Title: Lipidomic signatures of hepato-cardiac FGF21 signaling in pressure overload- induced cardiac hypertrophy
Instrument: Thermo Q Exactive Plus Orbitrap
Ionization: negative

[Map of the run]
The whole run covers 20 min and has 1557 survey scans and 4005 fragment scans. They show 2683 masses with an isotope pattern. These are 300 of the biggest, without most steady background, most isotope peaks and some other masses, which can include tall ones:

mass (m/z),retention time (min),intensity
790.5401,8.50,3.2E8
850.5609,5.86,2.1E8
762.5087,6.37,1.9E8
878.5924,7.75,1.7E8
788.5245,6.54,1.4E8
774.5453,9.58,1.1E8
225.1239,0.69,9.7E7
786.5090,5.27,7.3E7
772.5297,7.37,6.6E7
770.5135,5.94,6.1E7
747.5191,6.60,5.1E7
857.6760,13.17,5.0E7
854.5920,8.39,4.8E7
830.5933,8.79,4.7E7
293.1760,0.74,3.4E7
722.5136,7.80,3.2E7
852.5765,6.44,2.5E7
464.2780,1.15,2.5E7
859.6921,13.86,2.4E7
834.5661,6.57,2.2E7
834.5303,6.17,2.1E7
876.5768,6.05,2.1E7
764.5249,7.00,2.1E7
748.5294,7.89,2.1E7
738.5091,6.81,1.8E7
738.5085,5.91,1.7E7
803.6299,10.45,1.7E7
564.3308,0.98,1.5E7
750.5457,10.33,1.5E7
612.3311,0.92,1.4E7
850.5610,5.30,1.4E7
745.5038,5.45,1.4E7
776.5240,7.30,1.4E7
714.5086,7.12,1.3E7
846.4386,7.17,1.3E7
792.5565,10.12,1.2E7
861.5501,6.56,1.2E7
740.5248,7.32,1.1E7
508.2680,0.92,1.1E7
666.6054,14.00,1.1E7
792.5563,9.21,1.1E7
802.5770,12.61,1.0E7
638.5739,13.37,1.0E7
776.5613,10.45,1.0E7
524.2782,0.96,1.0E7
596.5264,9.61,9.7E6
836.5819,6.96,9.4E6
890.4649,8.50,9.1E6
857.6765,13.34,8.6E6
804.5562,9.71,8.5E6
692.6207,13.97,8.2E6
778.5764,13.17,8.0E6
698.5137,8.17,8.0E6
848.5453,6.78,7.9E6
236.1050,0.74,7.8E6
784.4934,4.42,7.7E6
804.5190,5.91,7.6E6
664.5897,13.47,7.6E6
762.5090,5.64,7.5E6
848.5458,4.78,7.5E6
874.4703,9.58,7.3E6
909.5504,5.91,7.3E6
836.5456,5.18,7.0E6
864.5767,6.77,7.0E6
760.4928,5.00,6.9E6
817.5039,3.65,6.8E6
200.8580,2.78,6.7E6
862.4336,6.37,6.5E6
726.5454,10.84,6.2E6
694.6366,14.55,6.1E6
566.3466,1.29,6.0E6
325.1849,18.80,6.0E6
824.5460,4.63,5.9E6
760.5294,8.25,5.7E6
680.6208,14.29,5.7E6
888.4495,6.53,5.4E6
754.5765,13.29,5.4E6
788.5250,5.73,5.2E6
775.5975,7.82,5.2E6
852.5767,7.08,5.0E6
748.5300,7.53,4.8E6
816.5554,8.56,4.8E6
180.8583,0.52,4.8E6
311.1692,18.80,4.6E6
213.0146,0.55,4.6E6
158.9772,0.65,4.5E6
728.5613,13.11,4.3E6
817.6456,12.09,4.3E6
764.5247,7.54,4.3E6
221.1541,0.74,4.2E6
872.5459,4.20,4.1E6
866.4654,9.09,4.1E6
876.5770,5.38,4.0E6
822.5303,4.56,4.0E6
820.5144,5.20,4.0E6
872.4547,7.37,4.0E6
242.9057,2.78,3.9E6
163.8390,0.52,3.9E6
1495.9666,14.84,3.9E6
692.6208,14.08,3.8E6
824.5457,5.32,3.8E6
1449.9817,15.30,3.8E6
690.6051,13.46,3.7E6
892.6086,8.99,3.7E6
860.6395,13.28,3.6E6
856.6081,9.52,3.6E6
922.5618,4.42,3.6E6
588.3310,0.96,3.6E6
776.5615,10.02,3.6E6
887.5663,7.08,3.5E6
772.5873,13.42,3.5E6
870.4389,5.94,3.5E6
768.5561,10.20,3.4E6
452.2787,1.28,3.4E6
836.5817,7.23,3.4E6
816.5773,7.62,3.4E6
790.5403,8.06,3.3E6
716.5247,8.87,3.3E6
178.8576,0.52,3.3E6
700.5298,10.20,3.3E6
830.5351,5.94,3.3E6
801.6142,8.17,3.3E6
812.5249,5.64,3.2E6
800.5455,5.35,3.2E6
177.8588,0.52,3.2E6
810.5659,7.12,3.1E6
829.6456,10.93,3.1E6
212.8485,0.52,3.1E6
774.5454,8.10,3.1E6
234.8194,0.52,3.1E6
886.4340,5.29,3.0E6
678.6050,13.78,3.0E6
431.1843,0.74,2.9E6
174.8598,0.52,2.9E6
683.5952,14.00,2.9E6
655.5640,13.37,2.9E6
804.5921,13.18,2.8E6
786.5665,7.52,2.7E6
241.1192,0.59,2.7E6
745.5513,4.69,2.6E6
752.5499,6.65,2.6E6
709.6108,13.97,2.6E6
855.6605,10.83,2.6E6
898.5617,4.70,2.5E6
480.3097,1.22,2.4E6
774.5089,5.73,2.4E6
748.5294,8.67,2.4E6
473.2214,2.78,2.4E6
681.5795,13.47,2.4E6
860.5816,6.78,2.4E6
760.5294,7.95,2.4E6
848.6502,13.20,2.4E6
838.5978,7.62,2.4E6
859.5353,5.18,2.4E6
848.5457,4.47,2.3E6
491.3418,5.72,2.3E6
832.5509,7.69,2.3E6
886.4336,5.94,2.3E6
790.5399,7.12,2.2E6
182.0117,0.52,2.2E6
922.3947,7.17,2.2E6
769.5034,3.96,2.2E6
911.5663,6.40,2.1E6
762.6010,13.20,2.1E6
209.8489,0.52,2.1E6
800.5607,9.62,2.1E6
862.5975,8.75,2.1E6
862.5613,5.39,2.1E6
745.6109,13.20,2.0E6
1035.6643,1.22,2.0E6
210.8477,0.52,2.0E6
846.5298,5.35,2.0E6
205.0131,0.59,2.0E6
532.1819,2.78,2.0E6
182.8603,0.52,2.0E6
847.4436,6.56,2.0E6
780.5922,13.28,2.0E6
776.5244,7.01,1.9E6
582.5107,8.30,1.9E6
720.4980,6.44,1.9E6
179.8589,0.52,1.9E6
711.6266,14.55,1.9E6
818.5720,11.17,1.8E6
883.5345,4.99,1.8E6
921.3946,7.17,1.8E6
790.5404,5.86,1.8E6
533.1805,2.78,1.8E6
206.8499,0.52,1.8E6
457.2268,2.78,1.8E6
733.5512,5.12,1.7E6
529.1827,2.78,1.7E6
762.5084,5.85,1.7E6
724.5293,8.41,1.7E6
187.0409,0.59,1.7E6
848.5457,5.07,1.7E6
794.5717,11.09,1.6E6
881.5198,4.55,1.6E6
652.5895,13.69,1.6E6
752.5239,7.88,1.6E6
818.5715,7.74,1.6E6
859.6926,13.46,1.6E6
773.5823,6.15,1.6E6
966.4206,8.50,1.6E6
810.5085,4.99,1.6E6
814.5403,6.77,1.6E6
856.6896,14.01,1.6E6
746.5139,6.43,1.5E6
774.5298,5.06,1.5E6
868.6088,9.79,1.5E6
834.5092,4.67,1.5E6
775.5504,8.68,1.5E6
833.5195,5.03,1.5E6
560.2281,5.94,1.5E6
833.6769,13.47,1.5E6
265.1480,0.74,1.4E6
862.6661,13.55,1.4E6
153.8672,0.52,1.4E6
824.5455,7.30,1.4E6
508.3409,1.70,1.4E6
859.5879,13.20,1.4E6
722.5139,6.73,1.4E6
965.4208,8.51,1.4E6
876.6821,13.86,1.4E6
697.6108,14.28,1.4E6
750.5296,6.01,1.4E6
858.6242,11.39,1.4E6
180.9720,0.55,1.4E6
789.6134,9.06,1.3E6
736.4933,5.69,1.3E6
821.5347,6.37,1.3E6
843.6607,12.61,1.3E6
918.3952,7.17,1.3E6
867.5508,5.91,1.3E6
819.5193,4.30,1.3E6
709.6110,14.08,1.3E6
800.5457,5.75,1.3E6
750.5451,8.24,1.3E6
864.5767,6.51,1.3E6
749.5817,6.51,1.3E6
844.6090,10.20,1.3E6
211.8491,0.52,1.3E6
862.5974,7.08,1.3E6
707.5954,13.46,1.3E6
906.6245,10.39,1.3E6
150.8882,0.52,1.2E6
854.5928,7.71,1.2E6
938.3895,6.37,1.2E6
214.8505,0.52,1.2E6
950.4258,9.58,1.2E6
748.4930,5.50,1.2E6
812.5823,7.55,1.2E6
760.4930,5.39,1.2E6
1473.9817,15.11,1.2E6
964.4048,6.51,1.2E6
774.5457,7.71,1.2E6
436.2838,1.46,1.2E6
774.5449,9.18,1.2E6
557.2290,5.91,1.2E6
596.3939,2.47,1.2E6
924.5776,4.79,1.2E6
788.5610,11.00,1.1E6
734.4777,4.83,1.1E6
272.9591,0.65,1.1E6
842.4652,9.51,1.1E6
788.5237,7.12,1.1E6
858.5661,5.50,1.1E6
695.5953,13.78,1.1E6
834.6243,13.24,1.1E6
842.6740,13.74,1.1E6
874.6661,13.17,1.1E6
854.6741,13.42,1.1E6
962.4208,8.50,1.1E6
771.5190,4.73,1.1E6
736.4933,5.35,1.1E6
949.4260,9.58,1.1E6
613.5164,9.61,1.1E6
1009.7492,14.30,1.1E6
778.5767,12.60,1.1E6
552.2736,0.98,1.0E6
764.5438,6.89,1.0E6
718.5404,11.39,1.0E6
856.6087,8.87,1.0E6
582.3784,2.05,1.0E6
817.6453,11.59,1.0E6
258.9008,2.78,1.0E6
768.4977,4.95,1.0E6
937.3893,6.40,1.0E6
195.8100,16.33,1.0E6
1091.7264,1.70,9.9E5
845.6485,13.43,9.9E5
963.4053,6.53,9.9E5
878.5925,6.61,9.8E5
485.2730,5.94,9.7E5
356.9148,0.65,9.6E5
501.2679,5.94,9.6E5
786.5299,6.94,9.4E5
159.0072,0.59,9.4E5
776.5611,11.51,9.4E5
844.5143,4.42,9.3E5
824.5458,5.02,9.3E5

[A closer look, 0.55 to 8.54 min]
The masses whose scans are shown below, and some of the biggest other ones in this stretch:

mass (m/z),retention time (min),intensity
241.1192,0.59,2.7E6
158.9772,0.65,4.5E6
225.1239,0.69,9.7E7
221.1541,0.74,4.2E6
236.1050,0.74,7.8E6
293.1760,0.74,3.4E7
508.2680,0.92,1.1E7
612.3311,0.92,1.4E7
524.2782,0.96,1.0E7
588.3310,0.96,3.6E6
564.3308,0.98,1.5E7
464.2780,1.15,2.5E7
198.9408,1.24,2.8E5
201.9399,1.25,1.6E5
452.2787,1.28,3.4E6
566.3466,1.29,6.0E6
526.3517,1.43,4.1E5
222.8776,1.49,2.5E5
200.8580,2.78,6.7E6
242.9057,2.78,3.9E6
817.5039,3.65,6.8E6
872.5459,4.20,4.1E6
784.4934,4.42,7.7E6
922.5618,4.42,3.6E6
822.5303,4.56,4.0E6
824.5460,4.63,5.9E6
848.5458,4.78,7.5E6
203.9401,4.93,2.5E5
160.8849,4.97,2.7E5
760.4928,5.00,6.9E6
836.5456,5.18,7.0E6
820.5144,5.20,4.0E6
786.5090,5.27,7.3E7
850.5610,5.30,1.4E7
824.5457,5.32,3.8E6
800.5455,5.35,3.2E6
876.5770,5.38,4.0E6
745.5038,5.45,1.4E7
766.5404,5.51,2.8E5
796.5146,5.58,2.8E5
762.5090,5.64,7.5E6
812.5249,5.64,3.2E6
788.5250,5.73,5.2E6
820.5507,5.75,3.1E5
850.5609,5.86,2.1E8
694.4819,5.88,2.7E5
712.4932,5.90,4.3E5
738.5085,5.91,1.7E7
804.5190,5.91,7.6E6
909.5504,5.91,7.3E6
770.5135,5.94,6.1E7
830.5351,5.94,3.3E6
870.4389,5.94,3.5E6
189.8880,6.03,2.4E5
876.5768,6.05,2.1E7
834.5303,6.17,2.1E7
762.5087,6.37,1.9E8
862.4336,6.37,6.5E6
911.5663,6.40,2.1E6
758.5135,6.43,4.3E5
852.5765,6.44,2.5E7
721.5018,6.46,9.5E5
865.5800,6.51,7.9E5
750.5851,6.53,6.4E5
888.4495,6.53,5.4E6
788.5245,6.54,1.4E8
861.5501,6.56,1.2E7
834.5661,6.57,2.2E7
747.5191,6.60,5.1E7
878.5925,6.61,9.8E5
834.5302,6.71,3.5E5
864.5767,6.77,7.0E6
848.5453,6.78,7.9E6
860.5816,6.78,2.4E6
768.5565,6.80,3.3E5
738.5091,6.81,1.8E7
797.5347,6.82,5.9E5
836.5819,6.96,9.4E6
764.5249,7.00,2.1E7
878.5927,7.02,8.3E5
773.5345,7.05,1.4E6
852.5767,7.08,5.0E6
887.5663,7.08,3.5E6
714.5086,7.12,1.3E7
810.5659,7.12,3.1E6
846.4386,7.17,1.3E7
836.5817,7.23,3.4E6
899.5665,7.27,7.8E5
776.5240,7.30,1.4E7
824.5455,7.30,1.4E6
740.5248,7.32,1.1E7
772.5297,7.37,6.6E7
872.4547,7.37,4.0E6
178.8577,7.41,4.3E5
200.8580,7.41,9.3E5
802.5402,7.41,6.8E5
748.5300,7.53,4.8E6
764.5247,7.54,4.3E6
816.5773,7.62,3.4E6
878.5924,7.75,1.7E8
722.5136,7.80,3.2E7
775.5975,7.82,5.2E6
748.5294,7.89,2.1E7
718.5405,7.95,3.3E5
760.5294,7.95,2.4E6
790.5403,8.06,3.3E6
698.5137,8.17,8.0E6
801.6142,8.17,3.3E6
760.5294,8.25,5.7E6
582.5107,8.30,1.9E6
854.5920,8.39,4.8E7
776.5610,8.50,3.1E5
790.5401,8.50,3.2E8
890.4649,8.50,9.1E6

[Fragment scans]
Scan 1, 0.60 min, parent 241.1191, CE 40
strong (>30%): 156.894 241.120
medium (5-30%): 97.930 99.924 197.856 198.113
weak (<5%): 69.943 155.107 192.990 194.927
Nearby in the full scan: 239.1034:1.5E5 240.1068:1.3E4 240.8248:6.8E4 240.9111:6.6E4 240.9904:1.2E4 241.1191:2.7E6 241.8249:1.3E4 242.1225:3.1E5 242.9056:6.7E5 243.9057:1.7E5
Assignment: Losses from the precursor: HNCO to 198.113.

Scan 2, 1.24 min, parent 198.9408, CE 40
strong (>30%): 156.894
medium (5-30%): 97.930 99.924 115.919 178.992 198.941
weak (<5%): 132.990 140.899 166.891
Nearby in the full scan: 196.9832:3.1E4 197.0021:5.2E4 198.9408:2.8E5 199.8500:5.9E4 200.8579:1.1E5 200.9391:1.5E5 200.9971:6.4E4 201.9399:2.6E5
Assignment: Reads as inorganic or metal-containing ion. Confidence 0.80.

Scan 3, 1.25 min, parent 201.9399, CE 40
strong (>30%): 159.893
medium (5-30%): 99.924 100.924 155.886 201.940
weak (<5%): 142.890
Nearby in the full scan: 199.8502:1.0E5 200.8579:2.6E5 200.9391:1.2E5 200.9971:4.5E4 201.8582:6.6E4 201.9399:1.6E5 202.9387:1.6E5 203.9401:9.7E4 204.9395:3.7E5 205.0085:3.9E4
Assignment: Reads as inorganic or metal-containing ion. Confidence 0.80.

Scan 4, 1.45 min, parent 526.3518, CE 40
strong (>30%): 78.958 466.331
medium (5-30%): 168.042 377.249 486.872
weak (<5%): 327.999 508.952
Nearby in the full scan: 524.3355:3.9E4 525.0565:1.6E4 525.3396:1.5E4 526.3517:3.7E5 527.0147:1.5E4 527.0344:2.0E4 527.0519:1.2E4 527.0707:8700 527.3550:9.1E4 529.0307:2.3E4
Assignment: A weak lead: LPC O-16:0, C24H52NO6P, [M+HCOO]-. Confidence 0.56.
Annotated peaks:
  466.331 C23H49NO6P- loss of C2H4O2
  168.042 C4H11NO4P-

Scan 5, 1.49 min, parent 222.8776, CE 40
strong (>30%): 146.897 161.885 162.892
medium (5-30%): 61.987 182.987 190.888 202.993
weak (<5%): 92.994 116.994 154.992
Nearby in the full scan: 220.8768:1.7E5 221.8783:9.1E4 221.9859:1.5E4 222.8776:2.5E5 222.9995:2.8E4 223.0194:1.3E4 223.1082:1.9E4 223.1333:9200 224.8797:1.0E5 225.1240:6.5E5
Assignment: Reads as inorganic or metal-containing ion. Confidence 0.80.

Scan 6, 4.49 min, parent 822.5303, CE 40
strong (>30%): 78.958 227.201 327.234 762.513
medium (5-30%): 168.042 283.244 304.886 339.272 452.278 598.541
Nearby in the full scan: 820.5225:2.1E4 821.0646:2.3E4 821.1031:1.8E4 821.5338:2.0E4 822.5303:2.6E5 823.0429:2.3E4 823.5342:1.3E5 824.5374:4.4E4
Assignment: A weak lead: PC 36:6, C44H76NO8P, [M+HCOO]-. Confidence 0.57.
Annotated peaks:
  598.541 C36H72NO5-
  452.278 C21H43NO7P-
  283.244 C21H31-
  227.201 C14H27O2-
  168.042 C4H11NO4P-

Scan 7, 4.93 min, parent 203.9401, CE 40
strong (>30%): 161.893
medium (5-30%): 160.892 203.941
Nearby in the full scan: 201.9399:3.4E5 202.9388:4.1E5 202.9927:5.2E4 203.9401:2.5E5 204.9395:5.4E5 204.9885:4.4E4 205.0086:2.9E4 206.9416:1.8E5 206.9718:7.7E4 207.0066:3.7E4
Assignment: Reads as inorganic or metal-containing ion. Confidence 0.80.

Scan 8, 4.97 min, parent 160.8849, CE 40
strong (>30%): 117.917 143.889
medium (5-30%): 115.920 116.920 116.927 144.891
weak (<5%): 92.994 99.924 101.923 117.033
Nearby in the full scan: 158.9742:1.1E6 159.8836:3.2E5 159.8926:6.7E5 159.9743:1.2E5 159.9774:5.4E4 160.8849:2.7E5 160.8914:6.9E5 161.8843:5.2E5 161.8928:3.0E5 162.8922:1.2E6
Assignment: Reads as inorganic or metal-containing ion. Confidence 0.80. The spectrum may be mixed.

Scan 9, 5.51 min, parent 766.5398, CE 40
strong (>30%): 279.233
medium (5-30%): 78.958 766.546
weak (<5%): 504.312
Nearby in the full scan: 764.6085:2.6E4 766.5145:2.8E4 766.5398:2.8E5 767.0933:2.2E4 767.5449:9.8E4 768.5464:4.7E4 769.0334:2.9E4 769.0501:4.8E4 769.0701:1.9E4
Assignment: Likely formula C43H78NO8P ([M-H]-, ion C43H77NO8P-). Confidence 0.99.
Chance of each structure:
  CCCCCC=CCC=CCCCCCCCC(=O)OCC(COP(=O)(O)OCCN(C)C)OC(=O)CCCCCCCC=CCC=CCCCCC as [M-H]-, p=20%
  CCCCCC=CCC=CCCCCCCCC(=O)OCC(OC(=O)CCCCCCCC=CCC=CCCCCC)OP(=O)(O)OCC[N+](C)(C)C as [M-H]-, p=4%
  not listed, p=76%
Annotated peaks:
  766.546 C43H77NO8P- precursor
  279.233 C18H31O2-

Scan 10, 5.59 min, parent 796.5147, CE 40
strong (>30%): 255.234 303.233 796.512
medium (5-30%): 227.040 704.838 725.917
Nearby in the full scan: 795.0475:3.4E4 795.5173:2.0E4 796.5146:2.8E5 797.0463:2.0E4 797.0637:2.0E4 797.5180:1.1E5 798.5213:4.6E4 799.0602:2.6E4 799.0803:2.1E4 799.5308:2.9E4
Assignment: Likely formula C43H76NO10P ([M-H]-, ion C43H75NO10P-). Confidence 0.78. Likely class: Glycerophospholipids.
Annotated peaks:
  796.512 C43H75NO10P- precursor
  303.233 C20H31O2-

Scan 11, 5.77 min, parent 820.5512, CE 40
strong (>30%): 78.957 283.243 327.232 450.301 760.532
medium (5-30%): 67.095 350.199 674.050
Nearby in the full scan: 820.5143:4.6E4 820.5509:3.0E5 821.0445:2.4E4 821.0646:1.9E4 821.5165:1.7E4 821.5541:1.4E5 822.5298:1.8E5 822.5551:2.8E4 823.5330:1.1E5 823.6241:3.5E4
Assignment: Tentative composition C46H79NO9P-.
Annotated peaks:
  450.301 C29H40NO3-
  327.232 C22H31O2-
  283.243 C21H31-

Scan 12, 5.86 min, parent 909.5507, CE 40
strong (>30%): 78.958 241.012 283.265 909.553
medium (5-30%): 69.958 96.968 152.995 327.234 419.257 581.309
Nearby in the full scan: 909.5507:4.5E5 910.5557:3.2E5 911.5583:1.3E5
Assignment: Fragments are those of a phosphatidylinositol. Mass fits PI 18:0_22:6, C49H83O13P, as [M-H]-.
Annotated peaks:
  909.553 C49H82O13P- precursor
  581.309 C27H50O11P-
  419.257 C21H40O6P-
  327.234 C22H31O2-
  241.012 C6H10O8P-

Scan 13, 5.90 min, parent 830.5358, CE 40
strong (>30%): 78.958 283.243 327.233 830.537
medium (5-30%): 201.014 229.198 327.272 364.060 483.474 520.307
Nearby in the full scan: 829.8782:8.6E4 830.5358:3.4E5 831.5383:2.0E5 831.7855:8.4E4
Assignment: [M+CH3COO]- of PE O-40:9, C45H74NO7P. This ion alone may not settle the call. Confidence 0.93.
Annotated peaks:
  830.537 C47H77NO9P- precursor
  520.307 C32H42NO5-
  364.060 C16H15NO7P-
  327.233 C22H31O2-
  283.243 C21H31-

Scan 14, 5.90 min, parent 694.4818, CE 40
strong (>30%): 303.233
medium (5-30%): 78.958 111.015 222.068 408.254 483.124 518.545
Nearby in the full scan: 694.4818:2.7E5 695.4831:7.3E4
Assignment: Tentative composition C39H69NO7P-. This ion alone may not settle the call. Confidence 0.51.
Annotated peaks:
  303.233 C20H31O2-

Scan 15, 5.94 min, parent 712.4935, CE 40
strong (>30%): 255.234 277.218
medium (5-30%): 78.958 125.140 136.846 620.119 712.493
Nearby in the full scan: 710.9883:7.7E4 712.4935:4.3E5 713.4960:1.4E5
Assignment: A weak lead: PE 34:3, C39H72NO8P, [M-H]-. Confidence 0.68.
Annotated peaks:
  712.493 C39H71NO8P- precursor
  277.218 C18H29O2-
  255.234 C16H31O2-

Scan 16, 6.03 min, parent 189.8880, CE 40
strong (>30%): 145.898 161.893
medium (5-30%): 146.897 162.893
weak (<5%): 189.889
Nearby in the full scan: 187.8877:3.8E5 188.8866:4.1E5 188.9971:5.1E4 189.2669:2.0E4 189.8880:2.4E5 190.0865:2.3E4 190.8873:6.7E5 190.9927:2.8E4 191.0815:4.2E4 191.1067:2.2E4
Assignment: Reads as inorganic or metal-containing ion. Confidence 0.80.

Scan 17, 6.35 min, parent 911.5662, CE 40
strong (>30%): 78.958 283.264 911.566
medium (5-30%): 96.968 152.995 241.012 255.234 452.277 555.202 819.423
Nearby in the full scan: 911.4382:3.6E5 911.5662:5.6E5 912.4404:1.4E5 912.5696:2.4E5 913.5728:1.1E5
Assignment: phosphatidylinositol; PI 40:5; C49H85O13P; [M-H]-.
Annotated peaks:
  911.566 C49H84O13P- precursor
  283.264 C18H35O2-
  255.234 C16H31O2-
  241.012 C6H10O8P-

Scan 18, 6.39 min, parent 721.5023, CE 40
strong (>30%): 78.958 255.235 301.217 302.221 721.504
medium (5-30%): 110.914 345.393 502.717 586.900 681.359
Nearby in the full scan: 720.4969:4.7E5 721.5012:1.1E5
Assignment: Ion formula C41H71NO7P-; adduct and structure open. The selected precursor is its M+1 isotope peak.

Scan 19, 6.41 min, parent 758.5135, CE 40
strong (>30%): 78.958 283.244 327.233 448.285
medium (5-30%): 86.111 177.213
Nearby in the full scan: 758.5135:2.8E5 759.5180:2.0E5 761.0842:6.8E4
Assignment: Likely formula C44H74NO7P ([M-H]-, ion C44H73NO7P-). Confidence 0.92.
Annotated peaks:
  448.285 C29H38NO3-
  327.233 C22H31O2-
  283.244 C21H31-

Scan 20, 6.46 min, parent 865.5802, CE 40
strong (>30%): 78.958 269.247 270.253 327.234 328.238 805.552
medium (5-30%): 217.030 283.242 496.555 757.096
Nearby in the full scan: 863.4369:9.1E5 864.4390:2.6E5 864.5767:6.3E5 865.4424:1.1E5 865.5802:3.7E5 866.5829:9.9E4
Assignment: Ion formula C48H83NO10P-; adduct and structure open. The selected precursor is its M+1 isotope peak.

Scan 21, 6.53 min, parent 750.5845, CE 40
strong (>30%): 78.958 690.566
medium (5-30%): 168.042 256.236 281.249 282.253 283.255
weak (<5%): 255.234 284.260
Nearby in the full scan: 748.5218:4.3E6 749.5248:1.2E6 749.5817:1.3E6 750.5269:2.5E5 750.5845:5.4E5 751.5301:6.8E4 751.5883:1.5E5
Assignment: Tentative composition C40H82N2O8P-. The selected precursor is its M+1 isotope peak.

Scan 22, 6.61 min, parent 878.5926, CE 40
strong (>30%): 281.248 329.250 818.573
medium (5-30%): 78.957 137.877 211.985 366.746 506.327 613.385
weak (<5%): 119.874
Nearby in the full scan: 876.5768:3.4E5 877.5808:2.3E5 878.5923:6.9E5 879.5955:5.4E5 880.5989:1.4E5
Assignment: The fragments point to phosphatidylcholine: PC 18:1_22:5, C48H84NO8P, [M+HCOO]-.
Annotated peaks:
  281.248 C18H33O2-

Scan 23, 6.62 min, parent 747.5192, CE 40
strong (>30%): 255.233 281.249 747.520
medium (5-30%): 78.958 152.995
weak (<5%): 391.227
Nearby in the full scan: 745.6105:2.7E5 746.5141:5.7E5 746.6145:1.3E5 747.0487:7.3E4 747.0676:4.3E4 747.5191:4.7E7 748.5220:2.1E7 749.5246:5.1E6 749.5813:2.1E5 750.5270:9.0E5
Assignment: Likely the lipid PE O-38:7 (C43H74NO7P, [M-H]-). The selected precursor is its M+1 isotope peak. Confidence 0.78.

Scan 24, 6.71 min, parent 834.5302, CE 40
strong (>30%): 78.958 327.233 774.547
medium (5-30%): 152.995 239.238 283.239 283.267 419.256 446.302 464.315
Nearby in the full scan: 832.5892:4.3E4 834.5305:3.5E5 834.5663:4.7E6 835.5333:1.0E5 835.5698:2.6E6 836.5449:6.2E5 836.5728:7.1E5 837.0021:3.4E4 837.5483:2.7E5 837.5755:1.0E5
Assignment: Ion formula C46H77NO10P-; adduct and structure open. The spectrum may be mixed.

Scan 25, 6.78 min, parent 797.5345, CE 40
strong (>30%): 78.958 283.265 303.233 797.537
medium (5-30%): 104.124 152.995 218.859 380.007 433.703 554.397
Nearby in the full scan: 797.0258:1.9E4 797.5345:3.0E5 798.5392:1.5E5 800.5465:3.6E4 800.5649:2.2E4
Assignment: [M-H]- of PG 18:0_20:4, C44H79O10P (rule-based lipid annotation).
Annotated peaks:
  797.537 C44H78O10P- precursor
  554.397 C35H54O5-•
  303.233 C20H31O2-
  283.265 C18H35O2-
  152.995 C3H6O5P-

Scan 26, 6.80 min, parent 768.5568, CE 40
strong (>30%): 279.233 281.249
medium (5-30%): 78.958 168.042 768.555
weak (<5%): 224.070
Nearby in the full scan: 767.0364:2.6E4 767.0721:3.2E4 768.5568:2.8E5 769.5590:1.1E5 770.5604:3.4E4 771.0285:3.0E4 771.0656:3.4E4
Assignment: Likely formula C43H80NO8P ([M-H]-, ion C43H79NO8P-). Confidence 0.99.
Chance of each structure for C43H80NO8P [M-H]-:
  PE-NMe2(18:2(9Z,12Z)/18:1(9Z)), CCCCCC=CCC=CCCCCCCCC(=O)OCC(COP(=O)(O)OCCN(C)C)OC(=O)CCCCCCCC=CCCCCCCCC, p=14%
  PE-NMe2(18:1(9Z)/18:2(9Z,12Z)), CCCCCC=CCC=CCCCCCCCC(=O)OC(COC(=O)CCCCCCCC=CCCCCCCCC)COP(=O)(O)OCCN(C)C, p=3%
  not listed, p=83%
Annotated peaks:
  768.555 C43H79NO8P- precursor
  281.249 C18H33O2-
  279.233 C18H31O2-
  168.042 C4H11NO4P-

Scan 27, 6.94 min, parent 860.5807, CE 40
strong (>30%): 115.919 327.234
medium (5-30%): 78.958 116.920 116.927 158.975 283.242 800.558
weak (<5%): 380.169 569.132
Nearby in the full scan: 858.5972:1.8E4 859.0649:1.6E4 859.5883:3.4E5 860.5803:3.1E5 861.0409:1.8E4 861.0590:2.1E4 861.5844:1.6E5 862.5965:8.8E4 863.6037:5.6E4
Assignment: Tentative composition C49H83NO9P-. Much of the strong signal is not assigned to this ion.

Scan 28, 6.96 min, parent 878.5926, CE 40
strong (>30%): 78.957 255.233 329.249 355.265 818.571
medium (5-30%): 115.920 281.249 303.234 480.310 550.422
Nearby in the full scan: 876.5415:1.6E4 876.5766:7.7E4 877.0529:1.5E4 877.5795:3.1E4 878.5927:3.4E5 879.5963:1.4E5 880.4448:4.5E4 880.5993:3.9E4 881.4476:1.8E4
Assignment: PC 40:6, C48H84NO8P, [M+HCOO]-; phosphatidylcholine by its class-specific fragments.
Annotated peaks:
  818.571 C47H81NO8P- loss of C2H4O2
  480.310 C23H47NO7P-
  355.265 C24H35O2-
  281.249 C18H33O2-
  255.233 C16H31O2-

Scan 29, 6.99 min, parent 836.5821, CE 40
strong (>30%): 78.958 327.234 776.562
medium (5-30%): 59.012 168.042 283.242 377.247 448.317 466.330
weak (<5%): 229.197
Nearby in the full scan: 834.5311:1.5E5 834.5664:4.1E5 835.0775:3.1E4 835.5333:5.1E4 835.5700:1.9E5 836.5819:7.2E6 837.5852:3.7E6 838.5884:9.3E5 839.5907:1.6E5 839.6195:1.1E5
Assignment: [M+HCOO]- of PC O-38:6, C46H82NO7P. Confidence 0.94.
Annotated peaks:
  466.330 C23H49NO6P-
  377.247 C19H38O5P-
  327.234 C22H31O2-
  283.242 C21H31-
  168.042 C4H11NO4P-

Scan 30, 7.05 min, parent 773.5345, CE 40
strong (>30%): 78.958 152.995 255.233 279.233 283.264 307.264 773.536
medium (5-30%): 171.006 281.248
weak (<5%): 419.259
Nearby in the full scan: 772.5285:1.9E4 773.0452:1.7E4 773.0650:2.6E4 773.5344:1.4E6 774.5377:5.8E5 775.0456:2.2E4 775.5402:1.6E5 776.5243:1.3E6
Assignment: phosphatidylglycerol (or its isomer BMP); PG 36:2; C42H79O10P; [M-H]-.
Annotated peaks:
  773.536 C42H78O10P- precursor
  419.259 C28H35O3-
  307.264 C20H35O2-
  283.264 C18H35O2-
  281.248 C18H33O2-
  279.233 C18H31O2-
  255.233 C16H31O2-
  171.006 C3H8O6P-
  152.995 C3H6O5P-

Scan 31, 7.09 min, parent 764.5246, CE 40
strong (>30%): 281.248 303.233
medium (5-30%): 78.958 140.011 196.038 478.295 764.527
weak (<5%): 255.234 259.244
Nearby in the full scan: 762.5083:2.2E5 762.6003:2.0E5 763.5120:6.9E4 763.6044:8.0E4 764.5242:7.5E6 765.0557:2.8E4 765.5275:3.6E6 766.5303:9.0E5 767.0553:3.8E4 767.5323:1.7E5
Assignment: Fragments are those of a phosphatidylethanolamine. Mass fits PE 18:1_20:4, C43H76NO8P, as [M-H]-.
Annotated peaks:
  764.527 C43H75NO8P- precursor
  478.295 C23H45NO7P-
  303.233 C20H31O2-
  281.248 C18H33O2-
  259.244 C19H31-
  196.038 C5H11NO5P-

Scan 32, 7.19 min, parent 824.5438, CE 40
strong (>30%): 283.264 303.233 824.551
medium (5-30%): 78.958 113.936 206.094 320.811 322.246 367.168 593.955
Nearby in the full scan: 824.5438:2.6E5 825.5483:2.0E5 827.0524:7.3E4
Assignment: Likely the lipid PS 39:4 (C45H80NO10P, [M-H]-). This scan alone may not settle the call. Confidence 0.78.
Annotated peaks:
  824.551 C45H79NO10P- precursor
  367.168 C19H28O5P-
  303.233 C20H31O2-
  283.264 C18H35O2-

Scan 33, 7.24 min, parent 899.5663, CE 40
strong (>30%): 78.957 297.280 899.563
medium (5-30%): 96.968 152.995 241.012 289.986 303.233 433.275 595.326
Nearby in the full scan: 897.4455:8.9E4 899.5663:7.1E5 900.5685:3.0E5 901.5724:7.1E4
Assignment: phosphatidylinositol; PI 19:0_20:4; C48H85O13P; [M-H]-.
Annotated peaks:
  899.563 C48H84O13P- precursor
  595.326 C28H52O11P-
  433.275 C29H37O3-
  303.233 C20H31O2-
  297.280 C19H37O2-
  241.012 C6H10O8P-

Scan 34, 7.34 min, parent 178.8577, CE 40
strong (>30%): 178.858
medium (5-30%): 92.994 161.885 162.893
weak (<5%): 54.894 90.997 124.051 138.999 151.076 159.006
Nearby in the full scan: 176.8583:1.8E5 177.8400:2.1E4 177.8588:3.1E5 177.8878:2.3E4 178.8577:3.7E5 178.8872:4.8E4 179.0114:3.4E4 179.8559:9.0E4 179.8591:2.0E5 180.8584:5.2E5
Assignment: Not annotated.

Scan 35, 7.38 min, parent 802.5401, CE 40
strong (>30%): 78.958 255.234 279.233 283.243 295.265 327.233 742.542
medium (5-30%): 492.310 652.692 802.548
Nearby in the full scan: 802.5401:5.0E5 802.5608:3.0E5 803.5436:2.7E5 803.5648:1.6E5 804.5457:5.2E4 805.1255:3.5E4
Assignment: Lipid: PE 19:1_22:6 (C46H78NO8P, [M-H]-). Chain lengths come from the fragments; sn-positions and double-bond positions are open.
Annotated peaks:
  802.548 C46H77NO8P- precursor
  492.310 C24H47NO7P-
  327.233 C22H31O2-
  295.265 C19H35O2-
  283.243 C21H31-
  279.233 C18H31O2-
  255.234 C16H31O2-

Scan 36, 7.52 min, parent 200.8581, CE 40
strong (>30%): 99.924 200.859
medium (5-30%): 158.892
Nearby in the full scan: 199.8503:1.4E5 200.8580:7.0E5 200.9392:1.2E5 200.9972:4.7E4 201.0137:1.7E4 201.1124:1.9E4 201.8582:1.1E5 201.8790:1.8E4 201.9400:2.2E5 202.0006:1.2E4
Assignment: Reads as inorganic or metal-containing ion. Confidence 0.80.

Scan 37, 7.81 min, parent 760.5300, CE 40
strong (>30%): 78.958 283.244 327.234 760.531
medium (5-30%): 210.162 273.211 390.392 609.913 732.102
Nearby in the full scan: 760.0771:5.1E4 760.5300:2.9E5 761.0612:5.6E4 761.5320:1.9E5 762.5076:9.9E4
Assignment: Tentative composition C44H75NO7P-.
Annotated peaks:
  760.531 C44H75NO7P- precursor
  327.234 C22H31O2-

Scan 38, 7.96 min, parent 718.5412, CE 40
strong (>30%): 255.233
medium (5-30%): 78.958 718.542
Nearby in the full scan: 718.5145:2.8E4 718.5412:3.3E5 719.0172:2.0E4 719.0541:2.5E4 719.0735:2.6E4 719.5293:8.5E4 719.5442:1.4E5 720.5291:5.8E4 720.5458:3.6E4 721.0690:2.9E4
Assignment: Likely the lipid PE 34:0 (C39H78NO8P, [M-H]-). Confidence 0.89.
Annotated peaks:
  718.542 C39H77NO8P- precursor
  255.233 C16H31O2-

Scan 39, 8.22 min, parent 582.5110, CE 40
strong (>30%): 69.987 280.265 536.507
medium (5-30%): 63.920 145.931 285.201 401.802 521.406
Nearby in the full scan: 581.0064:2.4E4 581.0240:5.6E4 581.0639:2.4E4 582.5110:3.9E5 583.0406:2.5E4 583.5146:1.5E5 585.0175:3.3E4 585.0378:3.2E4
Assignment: Ion formula C35H68NO5-; adduct and structure open. Much of the strong signal is not assigned to this ion.

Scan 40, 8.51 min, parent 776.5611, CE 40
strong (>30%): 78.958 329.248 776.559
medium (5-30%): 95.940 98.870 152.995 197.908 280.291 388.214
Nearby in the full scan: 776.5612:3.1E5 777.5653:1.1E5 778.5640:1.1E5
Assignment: Tentative composition C45H79NO7P-. This ion alone may not settle the call. Confidence 0.52.
Annotated peaks:
  776.559 C45H79NO7P- precursor
  329.248 C22H33O2-
  152.995 C3H6O5P-

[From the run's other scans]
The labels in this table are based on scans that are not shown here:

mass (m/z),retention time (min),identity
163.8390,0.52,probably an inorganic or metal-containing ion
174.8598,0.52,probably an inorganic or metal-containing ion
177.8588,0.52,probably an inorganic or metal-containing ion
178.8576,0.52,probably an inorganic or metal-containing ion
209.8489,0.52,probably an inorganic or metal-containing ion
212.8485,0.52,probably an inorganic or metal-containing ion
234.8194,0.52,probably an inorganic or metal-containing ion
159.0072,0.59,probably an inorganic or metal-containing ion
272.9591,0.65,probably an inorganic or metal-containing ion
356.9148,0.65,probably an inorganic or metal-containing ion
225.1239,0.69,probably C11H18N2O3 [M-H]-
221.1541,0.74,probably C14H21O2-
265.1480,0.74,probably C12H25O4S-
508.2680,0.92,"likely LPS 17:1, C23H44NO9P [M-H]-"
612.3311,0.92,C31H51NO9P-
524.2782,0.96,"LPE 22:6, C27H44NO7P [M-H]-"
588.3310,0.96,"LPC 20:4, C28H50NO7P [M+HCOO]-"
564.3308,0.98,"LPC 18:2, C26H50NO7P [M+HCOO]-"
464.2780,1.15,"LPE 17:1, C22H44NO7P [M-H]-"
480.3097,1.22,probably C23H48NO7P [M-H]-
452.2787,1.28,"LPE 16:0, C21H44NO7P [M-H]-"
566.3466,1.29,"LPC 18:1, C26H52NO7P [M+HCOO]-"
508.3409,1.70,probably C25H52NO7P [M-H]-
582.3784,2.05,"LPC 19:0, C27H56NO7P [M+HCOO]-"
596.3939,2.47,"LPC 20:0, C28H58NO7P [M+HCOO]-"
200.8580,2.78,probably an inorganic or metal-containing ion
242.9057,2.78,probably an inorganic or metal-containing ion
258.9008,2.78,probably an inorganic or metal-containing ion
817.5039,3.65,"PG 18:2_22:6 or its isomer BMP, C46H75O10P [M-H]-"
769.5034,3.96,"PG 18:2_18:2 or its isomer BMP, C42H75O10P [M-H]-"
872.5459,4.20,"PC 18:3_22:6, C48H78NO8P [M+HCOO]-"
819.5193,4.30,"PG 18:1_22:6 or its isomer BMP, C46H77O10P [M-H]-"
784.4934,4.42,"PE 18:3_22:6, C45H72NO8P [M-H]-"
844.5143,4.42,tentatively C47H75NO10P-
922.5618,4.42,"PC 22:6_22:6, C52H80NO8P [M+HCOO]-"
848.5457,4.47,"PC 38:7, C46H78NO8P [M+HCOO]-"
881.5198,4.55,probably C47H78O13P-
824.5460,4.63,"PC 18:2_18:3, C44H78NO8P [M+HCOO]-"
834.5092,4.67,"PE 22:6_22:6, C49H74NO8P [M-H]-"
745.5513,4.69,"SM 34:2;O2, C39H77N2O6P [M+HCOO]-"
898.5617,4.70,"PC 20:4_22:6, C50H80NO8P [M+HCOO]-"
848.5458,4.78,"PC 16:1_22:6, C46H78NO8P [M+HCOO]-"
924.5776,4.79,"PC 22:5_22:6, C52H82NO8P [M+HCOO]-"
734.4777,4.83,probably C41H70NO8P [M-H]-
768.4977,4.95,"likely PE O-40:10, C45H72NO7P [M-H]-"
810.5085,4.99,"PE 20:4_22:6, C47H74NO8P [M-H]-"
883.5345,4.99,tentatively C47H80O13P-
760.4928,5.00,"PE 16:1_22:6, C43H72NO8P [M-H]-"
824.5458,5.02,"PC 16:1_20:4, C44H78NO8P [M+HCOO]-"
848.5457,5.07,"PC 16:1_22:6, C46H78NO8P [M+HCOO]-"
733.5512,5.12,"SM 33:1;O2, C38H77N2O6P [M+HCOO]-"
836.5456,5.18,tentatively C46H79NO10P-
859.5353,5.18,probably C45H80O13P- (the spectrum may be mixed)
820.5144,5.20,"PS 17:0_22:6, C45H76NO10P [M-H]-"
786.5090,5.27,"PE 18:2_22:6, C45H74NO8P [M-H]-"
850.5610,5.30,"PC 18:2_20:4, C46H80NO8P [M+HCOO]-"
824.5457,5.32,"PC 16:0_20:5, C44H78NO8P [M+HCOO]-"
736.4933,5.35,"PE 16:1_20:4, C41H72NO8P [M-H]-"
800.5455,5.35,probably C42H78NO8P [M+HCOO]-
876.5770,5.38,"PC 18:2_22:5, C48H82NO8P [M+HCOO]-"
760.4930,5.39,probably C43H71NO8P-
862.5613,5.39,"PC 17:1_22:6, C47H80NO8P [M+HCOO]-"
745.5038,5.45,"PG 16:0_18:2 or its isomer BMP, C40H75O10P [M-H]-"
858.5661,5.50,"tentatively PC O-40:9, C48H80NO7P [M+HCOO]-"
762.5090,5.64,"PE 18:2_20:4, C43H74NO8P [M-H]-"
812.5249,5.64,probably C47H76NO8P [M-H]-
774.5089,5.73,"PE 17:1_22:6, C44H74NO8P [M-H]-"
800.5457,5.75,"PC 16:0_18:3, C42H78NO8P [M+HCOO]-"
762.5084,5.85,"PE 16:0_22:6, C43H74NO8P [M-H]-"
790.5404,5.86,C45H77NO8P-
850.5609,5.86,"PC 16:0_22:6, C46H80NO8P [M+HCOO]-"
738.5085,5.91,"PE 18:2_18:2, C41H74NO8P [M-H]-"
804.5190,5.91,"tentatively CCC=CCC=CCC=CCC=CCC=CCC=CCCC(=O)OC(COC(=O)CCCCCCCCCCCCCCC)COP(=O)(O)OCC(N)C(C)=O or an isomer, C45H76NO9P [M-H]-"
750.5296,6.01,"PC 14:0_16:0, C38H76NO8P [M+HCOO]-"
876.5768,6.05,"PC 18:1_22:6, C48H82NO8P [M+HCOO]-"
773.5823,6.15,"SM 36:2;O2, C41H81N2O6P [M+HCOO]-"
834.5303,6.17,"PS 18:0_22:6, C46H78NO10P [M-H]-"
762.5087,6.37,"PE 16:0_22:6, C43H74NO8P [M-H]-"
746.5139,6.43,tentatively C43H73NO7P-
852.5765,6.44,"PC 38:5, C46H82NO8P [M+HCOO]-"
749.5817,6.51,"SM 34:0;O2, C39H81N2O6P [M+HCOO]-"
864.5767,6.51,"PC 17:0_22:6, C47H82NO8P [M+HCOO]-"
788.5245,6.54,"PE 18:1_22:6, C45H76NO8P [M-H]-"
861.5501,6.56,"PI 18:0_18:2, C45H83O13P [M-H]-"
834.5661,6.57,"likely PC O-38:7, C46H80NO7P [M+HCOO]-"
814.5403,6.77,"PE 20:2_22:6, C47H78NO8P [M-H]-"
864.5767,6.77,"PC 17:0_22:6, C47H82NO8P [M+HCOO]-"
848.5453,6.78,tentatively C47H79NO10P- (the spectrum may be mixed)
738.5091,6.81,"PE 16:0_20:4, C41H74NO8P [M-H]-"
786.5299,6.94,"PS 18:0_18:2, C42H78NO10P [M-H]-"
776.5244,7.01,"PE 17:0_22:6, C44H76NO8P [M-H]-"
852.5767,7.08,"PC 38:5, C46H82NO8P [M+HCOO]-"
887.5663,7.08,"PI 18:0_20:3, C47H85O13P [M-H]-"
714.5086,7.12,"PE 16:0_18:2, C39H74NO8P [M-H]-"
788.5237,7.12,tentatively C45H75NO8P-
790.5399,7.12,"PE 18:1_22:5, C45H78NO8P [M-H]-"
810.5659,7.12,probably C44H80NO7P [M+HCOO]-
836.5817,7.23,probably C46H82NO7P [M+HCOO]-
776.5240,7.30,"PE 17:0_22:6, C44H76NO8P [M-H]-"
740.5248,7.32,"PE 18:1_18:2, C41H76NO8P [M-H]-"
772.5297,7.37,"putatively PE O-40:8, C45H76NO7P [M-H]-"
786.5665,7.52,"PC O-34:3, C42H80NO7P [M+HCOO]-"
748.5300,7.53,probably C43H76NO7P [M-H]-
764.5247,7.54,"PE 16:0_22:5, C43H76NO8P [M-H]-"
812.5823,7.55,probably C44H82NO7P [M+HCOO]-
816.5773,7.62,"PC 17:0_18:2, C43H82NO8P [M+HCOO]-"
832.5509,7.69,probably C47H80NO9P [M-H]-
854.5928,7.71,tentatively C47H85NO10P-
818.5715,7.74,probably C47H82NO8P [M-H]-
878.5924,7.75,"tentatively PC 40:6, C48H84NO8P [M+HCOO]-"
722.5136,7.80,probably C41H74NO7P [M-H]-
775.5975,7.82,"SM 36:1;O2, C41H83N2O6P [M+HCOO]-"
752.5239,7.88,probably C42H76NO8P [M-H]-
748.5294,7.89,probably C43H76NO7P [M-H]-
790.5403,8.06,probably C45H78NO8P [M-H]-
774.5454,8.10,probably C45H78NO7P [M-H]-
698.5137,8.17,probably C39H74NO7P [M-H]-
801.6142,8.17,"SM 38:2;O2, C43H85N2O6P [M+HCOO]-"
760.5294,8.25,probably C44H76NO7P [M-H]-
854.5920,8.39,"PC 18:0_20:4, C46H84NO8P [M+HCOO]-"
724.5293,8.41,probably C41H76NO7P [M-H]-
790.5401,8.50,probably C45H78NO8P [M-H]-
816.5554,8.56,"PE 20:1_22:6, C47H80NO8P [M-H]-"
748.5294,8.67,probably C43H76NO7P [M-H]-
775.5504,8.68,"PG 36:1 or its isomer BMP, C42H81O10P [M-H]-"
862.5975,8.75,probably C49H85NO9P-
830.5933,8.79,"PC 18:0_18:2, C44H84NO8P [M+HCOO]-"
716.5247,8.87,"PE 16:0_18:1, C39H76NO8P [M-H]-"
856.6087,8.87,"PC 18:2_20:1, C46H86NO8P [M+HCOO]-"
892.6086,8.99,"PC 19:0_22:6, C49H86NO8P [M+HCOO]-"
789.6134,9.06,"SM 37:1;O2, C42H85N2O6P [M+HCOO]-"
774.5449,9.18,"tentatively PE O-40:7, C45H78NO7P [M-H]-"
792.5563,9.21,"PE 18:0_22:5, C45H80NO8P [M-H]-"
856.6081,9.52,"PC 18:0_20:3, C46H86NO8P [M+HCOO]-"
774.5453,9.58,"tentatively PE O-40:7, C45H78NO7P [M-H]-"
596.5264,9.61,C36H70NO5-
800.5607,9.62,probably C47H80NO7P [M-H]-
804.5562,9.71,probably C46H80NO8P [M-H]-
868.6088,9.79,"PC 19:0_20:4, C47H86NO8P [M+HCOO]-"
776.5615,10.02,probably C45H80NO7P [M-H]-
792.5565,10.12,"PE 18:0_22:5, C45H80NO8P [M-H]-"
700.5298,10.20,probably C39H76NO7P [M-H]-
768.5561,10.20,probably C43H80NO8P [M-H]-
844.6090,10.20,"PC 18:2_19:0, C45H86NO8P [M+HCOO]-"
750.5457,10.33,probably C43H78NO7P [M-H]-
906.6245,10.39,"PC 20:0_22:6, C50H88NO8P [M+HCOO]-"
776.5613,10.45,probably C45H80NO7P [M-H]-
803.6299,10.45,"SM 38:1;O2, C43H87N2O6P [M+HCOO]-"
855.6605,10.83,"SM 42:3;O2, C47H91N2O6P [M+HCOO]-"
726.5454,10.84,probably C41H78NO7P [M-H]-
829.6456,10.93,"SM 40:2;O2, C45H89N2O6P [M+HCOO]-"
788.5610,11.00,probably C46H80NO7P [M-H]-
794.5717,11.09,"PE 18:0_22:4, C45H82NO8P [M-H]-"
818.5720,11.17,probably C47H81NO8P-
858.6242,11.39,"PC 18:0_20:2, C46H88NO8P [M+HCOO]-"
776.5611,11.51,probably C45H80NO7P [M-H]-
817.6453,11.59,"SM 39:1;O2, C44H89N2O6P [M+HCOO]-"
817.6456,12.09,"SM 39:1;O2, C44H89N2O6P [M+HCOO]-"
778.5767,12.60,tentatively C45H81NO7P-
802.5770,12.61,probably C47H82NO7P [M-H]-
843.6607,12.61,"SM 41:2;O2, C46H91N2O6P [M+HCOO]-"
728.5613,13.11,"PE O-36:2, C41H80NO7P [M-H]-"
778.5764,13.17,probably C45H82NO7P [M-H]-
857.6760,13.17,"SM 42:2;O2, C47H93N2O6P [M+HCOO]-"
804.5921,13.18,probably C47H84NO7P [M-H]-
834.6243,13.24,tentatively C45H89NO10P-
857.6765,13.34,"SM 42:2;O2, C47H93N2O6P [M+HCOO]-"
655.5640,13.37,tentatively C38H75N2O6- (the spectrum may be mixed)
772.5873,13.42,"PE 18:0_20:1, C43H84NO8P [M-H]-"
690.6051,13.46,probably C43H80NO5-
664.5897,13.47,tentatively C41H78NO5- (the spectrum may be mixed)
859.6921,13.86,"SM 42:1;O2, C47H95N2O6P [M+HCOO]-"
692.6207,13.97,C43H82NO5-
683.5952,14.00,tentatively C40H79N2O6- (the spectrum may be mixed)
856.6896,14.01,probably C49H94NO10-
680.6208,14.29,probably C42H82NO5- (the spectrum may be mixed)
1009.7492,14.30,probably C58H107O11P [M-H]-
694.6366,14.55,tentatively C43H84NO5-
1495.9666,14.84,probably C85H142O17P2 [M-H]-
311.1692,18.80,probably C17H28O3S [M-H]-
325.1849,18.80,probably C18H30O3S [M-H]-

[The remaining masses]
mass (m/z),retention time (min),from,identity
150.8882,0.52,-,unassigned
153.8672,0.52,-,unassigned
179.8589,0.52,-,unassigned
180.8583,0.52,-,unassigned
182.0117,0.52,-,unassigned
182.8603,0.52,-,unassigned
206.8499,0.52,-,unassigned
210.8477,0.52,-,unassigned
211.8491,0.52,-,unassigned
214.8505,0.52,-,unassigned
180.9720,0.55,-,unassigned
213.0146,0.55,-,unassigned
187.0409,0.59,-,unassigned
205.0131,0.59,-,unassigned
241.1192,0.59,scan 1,unassigned
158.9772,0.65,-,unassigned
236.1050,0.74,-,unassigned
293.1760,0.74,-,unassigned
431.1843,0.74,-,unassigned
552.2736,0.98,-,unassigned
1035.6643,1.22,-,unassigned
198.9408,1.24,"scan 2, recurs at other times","probably an inorganic or metal-containing ion (perhaps background, or a peak's tail)"
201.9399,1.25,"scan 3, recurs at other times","probably an inorganic or metal-containing ion (perhaps background, or a peak's tail)"
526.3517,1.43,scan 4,"tentatively LPC O-16:0, C24H52NO6P [M+HCOO]-"
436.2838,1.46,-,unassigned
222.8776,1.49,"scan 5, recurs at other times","probably an inorganic or metal-containing ion (perhaps background, or a peak's tail)"
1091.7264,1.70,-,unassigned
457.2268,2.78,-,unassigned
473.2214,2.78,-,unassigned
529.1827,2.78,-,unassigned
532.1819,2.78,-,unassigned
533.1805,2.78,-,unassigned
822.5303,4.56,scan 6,"tentatively PC 36:6, C44H76NO8P [M+HCOO]-"
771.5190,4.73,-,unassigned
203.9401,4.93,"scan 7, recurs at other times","probably an inorganic or metal-containing ion (perhaps background, or a peak's tail)"
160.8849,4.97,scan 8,probably an inorganic or metal-containing ion
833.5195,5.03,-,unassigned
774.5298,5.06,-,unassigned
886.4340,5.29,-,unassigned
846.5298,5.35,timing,probably [M-H+HCOONa]- of the molecule that gives 824.5457 (PC 16:0_20:5)
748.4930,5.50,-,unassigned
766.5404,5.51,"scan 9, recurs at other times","probably C43H78NO8P [M-H]- (perhaps background, or a peak's tail)"
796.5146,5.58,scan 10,probably C43H76NO10P [M-H]-
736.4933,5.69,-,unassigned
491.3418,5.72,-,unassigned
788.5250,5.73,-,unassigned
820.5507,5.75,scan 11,tentatively C46H79NO9P-
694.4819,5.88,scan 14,tentatively C39H69NO7P-
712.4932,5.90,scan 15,"tentatively PE 34:3, C39H72NO8P [M-H]-"
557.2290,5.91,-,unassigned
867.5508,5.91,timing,probably [M+NO3]- of the molecule that gives 850.5609 (PC 16:0_22:6)
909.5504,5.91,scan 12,"PI 18:0_22:6, C49H83O13P [M-H]-"
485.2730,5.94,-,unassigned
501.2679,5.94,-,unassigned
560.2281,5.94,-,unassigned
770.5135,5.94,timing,probably [M-H]- of the molecule that gives 830.5351 (likely PE O-40:9)
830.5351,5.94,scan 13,"likely PE O-40:9, C45H74NO7P [M+CH3COO]-"
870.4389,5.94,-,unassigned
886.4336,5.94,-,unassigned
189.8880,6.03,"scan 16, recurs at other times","probably an inorganic or metal-containing ion (perhaps background, or a peak's tail)"
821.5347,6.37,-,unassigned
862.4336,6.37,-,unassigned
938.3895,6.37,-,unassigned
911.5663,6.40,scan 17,"PI 40:5, C49H85O13P [M-H]-"
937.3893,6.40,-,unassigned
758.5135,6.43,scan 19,probably C44H74NO7P [M-H]-
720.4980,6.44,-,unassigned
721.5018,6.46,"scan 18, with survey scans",probably an isotope peak of 720.4980
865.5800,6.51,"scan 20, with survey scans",probably an isotope peak of 864.5767
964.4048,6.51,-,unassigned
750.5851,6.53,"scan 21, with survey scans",probably an isotope peak of 749.5817
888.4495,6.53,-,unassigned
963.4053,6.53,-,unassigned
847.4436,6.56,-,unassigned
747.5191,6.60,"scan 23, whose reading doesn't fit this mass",unassigned
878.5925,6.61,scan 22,"PC 18:1_22:5, C48H84NO8P [M+HCOO]-"
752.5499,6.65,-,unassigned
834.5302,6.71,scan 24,probably C46H77NO10P- (the spectrum may be mixed)
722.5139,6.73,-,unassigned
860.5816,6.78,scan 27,tentatively C49H83NO9P- (the spectrum may be mixed)
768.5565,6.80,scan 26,probably C43H80NO8P [M-H]-
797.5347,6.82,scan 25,"PG 18:0_20:4 or its isomer BMP, C44H79O10P [M-H]-"
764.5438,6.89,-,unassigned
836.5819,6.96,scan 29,"PC O-38:6, C46H82NO7P [M+HCOO]-"
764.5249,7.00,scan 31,"PE 18:1_20:4, C43H76NO8P [M-H]-"
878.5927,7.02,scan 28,"PC 40:6, C48H84NO8P [M+HCOO]-"
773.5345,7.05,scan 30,"PG 36:2 or its isomer BMP, C42H79O10P [M-H]-"
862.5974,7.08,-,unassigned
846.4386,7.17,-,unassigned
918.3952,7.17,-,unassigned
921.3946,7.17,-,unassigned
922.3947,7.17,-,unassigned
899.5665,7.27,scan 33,"PI 19:0_20:4, C48H85O13P [M-H]-"
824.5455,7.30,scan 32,"likely PS 39:4, C45H80NO10P [M-H]-"
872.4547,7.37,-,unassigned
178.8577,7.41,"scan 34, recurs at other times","unassigned (perhaps background, or a peak's tail)"
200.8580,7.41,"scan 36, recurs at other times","probably an inorganic or metal-containing ion (perhaps background, or a peak's tail)"
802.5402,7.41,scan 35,"PE 19:1_22:6, C46H78NO8P [M-H]-"
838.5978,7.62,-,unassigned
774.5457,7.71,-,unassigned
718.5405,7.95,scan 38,"likely PE 34:0, C39H78NO8P [M-H]-"
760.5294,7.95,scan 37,tentatively C44H75NO7P-
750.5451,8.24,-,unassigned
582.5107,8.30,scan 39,probably C35H68NO5- (the spectrum may be mixed)
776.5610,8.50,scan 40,tentatively C45H79NO7P-
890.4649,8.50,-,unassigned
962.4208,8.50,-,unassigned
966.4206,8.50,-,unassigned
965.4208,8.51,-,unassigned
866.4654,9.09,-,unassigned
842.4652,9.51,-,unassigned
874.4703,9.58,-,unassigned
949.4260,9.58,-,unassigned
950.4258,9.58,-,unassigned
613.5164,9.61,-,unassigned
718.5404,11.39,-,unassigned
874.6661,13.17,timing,probably [M+NO3]- of the molecule that gives 857.6760 (SM 42:2;O2)
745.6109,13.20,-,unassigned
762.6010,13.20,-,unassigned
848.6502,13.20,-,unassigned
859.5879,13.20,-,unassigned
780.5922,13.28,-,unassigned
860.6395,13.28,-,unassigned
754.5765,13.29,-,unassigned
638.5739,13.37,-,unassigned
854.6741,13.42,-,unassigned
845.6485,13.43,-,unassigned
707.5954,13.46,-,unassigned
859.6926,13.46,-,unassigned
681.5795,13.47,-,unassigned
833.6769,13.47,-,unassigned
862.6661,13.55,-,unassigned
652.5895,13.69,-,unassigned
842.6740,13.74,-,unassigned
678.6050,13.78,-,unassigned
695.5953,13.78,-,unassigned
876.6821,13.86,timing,probably [M+NO3]- of the molecule that gives 859.6921 (SM 42:1;O2)
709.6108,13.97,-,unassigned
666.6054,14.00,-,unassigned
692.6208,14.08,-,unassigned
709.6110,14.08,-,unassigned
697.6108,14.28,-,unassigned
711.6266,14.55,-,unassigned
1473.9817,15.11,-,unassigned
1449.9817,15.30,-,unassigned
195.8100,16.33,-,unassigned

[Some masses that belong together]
- At 5.32 min, 2 masses probably come from one molecule, PC 16:0_20:5 (C44H78NO8P): 824.5457 [M+HCOO]- and 846.5298 [M-H+HCOONa]-.
- At 5.86 min, 2 masses probably come from one molecule, PC 16:0_22:6 (C46H80NO8P): 850.5609 [M+HCOO]- and 867.5508 [M+NO3]-.
- At 5.94 min, 2 masses probably come from one molecule, likely PE O-40:9 (C45H74NO7P): 830.5351 [M+CH3COO]- and 770.5135 [M-H]-.
- At 13.17 min, 2 masses probably come from one molecule, SM 42:2;O2 (C47H93N2O6P): 857.6760 [M+HCOO]- and 874.6661 [M+NO3]-.
- At 13.86 min, 2 masses probably come from one molecule, SM 42:1;O2 (C47H95N2O6P): 859.6921 [M+HCOO]- and 876.6821 [M+NO3]-.